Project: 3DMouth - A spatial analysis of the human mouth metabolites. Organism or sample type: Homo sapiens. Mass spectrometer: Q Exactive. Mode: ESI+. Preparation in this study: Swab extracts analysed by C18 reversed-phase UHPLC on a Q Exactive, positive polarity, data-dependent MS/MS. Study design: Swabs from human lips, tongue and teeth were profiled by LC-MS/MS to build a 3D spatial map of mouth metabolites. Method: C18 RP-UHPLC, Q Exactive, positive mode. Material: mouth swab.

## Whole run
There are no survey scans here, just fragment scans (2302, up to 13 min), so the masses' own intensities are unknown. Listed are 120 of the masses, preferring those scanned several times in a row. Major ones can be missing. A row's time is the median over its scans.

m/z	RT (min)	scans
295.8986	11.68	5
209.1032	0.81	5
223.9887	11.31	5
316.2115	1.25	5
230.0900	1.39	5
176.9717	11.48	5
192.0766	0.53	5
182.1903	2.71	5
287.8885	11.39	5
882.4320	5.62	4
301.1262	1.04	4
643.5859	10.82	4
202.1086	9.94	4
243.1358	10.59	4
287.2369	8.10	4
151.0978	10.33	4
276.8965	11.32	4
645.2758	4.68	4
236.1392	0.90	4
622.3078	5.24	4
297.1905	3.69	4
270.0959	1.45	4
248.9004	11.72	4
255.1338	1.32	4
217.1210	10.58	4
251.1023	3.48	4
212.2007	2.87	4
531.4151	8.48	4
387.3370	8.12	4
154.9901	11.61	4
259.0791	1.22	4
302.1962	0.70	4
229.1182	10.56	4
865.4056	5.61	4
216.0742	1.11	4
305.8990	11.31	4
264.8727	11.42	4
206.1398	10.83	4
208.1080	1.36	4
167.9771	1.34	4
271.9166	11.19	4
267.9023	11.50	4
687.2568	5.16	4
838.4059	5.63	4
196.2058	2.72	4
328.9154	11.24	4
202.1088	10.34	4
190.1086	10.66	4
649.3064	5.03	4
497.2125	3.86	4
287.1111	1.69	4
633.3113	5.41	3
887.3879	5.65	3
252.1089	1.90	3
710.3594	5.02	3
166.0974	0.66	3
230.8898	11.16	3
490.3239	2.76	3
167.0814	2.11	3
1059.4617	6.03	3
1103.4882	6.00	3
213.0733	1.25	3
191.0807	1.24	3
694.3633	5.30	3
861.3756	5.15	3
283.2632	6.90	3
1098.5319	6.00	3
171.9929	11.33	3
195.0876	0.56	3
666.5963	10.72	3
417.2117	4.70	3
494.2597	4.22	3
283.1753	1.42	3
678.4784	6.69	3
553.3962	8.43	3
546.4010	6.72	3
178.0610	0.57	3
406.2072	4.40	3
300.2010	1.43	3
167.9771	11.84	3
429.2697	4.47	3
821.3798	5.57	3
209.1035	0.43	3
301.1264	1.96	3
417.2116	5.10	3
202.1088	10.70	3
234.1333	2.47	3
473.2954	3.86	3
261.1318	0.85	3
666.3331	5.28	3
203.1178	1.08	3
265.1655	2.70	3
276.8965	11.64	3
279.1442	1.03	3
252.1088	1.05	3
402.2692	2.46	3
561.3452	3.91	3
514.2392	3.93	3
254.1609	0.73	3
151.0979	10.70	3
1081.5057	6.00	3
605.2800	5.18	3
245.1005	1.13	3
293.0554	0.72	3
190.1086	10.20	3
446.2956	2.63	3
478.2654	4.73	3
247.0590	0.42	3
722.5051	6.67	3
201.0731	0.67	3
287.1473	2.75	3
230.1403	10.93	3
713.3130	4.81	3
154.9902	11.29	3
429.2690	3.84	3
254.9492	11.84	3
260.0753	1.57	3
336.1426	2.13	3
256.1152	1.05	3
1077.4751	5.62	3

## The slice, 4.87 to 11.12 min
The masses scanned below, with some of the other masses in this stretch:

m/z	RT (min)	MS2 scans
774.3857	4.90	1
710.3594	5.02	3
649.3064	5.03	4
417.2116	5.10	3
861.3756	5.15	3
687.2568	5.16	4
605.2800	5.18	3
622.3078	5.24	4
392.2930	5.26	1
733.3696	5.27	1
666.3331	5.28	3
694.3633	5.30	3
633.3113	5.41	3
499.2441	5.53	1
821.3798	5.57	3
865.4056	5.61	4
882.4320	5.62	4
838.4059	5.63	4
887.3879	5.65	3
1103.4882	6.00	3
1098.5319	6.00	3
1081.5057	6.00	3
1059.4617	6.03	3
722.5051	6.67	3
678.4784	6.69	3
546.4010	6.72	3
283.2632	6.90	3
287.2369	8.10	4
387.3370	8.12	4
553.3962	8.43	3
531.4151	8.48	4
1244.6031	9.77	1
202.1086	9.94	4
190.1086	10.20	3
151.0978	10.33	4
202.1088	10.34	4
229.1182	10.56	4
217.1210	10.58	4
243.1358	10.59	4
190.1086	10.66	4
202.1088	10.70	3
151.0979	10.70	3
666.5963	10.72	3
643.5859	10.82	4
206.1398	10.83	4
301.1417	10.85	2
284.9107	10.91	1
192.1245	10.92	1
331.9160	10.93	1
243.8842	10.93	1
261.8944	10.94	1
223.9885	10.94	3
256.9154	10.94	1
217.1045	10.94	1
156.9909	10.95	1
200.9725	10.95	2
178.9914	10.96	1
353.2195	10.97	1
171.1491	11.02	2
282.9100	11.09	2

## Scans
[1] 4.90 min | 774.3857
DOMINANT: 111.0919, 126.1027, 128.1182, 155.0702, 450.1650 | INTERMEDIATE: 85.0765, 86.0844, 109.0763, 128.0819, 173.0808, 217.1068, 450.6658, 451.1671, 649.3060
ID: Best ion formula, uncertain: C45H52N5O7+.
Assigned peaks:
- 85.0765 C4H9N2+
- 109.0763 C6H9N2+
- 111.0919 C6H11N2+
- 126.1027 C6H12N3+
- 128.0819 C5H10N3O+
- 128.1182 C6H14N3+
- 173.0808 C8H13O4+

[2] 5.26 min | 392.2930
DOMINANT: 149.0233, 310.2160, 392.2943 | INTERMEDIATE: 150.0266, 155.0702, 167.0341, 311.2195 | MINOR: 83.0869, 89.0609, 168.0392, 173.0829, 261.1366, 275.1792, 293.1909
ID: Candidate ion formulas, none certain: C20H43NO4P+ 0.17. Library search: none.

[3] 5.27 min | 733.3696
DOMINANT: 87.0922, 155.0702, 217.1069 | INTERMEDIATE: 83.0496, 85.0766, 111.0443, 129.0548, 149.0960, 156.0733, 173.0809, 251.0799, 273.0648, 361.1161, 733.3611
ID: Small ions: 87.0922 C4H11N2+, 85.0766 C4H9N2+. Formula: undetermined. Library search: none.

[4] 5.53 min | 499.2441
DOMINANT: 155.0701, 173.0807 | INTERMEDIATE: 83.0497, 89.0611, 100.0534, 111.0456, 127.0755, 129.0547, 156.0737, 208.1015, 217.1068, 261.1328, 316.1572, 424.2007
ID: Small ions: 111.0456 C6H7O2+, 89.0611 C4H9O2+. Candidate ion formulas, none certain: C27H35N2O7+ 0.10. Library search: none.

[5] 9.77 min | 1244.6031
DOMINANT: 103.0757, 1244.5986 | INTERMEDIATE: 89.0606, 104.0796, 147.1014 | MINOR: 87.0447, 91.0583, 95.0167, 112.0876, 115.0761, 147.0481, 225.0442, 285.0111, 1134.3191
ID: Small ions: 89.0606 C4H9O2+, 87.0447 C4H7O2+. Formula: undetermined. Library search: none.

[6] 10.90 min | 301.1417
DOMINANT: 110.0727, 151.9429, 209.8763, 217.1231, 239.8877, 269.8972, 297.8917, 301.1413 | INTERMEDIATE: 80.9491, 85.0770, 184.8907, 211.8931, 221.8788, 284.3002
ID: Small ions: 85.0770 C4H9N2+. Formula: undetermined. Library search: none.

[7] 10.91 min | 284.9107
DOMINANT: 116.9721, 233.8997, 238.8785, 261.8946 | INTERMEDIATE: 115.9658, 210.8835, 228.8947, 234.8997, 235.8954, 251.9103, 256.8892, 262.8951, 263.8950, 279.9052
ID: Likely inorganic or metal-containing ion.

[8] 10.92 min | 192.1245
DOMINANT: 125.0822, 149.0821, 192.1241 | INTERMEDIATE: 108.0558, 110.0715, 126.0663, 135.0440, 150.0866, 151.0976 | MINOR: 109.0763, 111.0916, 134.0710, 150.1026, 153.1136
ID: Likely formula C9H13N5 ([M+H]+, ion C9H14N5+).
Assigned peaks:
- 108.0558 C5H6N3+ (loss of C4H8N2)
- 110.0715 C5H8N3+ (loss of C4H6N2)
- 125.0822 C5H9N4+ (loss of C4H5N)
- 149.0821 C7H9N4+ (loss of C2H5N)
- 151.0976 C7H11N4+ (loss of C2H3N)
- 192.1241 C9H14N5+ (precursor)

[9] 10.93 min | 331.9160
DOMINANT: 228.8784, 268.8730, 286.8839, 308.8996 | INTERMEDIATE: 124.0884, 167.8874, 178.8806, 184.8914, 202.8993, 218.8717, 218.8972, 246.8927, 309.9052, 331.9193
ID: Likely inorganic or metal-containing ion.

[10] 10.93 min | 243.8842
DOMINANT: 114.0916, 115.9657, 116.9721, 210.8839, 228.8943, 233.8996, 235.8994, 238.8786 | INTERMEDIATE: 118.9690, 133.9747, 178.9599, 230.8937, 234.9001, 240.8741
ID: Likely inorganic or metal-containing ion.

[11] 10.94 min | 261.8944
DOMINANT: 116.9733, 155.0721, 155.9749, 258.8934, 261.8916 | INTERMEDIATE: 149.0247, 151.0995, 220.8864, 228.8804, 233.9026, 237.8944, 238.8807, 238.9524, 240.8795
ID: Likely inorganic or metal-containing ion.

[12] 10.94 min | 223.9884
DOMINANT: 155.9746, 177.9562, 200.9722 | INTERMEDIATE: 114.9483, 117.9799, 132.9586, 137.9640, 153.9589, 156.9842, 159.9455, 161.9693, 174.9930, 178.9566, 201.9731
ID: Likely inorganic or metal-containing ion.

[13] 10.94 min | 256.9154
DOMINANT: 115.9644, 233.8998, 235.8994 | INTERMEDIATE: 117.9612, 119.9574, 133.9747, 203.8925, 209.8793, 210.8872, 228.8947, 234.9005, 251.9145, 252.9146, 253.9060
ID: Likely inorganic or metal-containing ion.

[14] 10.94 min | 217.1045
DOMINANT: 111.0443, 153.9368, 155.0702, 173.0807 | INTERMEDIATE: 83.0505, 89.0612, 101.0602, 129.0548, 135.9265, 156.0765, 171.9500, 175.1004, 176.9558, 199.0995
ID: Best ion formula, uncertain: C10H17O5+.
Assigned peaks:
- 83.0505 C5H7O+
- 89.0612 C4H9O2+
- 101.0602 C5H9O2+
- 111.0443 C6H7O2+
- 129.0548 C6H9O3+ (loss of C4H8O2)
- 173.0807 C8H13O4+ (loss of C2H4O)

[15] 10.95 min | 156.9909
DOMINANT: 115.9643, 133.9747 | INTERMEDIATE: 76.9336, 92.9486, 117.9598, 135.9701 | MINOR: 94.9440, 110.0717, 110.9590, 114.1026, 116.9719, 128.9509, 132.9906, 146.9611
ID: Likely inorganic or metal-containing ion.

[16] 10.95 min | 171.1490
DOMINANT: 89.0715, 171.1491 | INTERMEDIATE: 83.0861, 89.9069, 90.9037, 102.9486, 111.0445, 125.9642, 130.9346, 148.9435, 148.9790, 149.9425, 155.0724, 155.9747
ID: Likely formula C9H18N2O ([M+H]+, ion C9H19N2O+).

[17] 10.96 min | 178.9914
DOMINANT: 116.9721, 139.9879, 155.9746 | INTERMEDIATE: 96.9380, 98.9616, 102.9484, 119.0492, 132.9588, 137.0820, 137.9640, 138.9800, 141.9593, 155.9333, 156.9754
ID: Likely inorganic or metal-containing ion.

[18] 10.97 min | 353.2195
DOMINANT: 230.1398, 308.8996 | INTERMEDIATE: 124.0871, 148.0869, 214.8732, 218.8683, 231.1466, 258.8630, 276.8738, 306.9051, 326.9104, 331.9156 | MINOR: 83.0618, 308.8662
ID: Probably not a sample metabolite as such: magnesium adduct ion, MgC13H35N3O4S+.

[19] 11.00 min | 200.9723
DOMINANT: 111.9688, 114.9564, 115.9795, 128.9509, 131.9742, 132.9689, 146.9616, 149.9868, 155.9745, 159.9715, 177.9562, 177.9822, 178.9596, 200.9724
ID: Likely inorganic or metal-containing ion.

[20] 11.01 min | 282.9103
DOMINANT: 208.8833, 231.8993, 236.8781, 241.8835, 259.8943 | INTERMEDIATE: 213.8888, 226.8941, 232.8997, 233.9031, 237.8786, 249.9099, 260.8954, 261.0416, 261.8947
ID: Likely inorganic or metal-containing ion.

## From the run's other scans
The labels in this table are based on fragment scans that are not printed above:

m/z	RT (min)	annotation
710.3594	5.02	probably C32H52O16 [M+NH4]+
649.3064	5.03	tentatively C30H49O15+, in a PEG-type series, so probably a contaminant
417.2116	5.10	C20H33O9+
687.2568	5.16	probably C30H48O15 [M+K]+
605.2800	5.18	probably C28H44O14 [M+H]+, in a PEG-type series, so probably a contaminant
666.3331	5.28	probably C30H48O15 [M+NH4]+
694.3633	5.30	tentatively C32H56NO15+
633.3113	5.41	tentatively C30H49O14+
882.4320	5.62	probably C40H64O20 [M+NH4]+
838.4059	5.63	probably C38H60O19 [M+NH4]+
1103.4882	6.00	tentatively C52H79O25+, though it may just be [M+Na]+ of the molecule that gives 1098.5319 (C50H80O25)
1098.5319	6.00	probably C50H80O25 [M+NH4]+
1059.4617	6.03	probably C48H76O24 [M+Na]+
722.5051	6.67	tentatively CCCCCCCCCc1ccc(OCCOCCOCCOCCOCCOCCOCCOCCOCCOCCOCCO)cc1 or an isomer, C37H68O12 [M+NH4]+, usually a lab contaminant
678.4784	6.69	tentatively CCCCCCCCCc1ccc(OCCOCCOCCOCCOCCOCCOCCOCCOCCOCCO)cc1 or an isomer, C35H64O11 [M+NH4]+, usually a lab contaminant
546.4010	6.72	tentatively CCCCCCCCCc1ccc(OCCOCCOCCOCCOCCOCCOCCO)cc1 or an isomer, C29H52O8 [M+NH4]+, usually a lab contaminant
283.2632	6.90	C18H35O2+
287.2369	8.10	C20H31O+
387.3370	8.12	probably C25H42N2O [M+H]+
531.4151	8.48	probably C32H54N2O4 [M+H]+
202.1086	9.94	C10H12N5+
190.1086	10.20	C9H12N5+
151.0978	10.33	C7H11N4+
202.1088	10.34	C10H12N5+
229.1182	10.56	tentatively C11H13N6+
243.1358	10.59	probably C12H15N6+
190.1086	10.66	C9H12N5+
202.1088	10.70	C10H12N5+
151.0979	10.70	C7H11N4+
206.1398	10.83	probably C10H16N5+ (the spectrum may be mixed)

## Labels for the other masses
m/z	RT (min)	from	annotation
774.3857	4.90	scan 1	tentatively C45H52N5O7+
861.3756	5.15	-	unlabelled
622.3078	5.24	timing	probably [M+NH4]+ of the molecule that gives 605.2800 (C28H44O14), in a PEG-type series, so probably a contaminant
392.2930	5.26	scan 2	unlabelled
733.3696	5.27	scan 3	unlabelled
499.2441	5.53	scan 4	unlabelled
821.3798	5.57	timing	probably [M+H]+ of the molecule that gives 838.4059 (C38H60O19)
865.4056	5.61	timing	probably [M+H]+ of the molecule that gives 882.4320 (C40H64O20)
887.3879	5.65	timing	probably [M+Na]+ of the molecule that gives 882.4320 (C40H64O20)
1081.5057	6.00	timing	probably [M+H]+ of the molecule that gives 1098.5319 (C50H80O25)
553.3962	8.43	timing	probably [M+Na]+ of the molecule that gives 531.4151 (C32H54N2O4)
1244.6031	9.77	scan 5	unlabelled
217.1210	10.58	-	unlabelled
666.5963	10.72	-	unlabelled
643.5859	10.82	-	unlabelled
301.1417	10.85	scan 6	unlabelled
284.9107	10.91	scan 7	probably an inorganic or metal-containing ion
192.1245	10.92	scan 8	probably C9H13N5 [M+H]+
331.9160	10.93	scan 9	probably an inorganic or metal-containing ion
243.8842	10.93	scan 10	probably an inorganic or metal-containing ion
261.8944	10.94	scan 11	probably an inorganic or metal-containing ion
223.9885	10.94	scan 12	probably an inorganic or metal-containing ion
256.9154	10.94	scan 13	probably an inorganic or metal-containing ion
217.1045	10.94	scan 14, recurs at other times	tentatively C10H17O5+ (perhaps background, or a peak's tail)
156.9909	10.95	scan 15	probably an inorganic or metal-containing ion
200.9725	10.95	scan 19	probably an inorganic or metal-containing ion
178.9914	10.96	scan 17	probably an inorganic or metal-containing ion
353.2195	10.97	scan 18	probably a magnesium adduct ion
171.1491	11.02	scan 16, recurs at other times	probably C9H18N2O [M+H]+ (perhaps background, or a peak's tail)
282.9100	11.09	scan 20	probably an inorganic or metal-containing ion

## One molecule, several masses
- At 5.18 min, 2 masses probably come from one molecule, C28H44O14, in a PEG-type series, so probably a contaminant: 605.2800 [M+H]+ and 622.3078 [M+NH4]+.
- At 5.62 min, 3 masses probably come from one molecule, C40H64O20: 882.4320 [M+NH4]+, 865.4056 [M+H]+ and 887.3879 [M+Na]+.
- At 5.63 min, 2 masses probably come from one molecule, C38H60O19: 838.4059 [M+NH4]+ and 821.3798 [M+H]+.
- At 6.00 min, 2 masses probably come from one molecule, C50H80O25: 1098.5319 [M+NH4]+ and 1081.5057 [M+H]+.
- At 8.48 min, 2 masses probably come from one molecule, C32H54N2O4: 531.4151 [M+H]+ and 553.3962 [M+Na]+.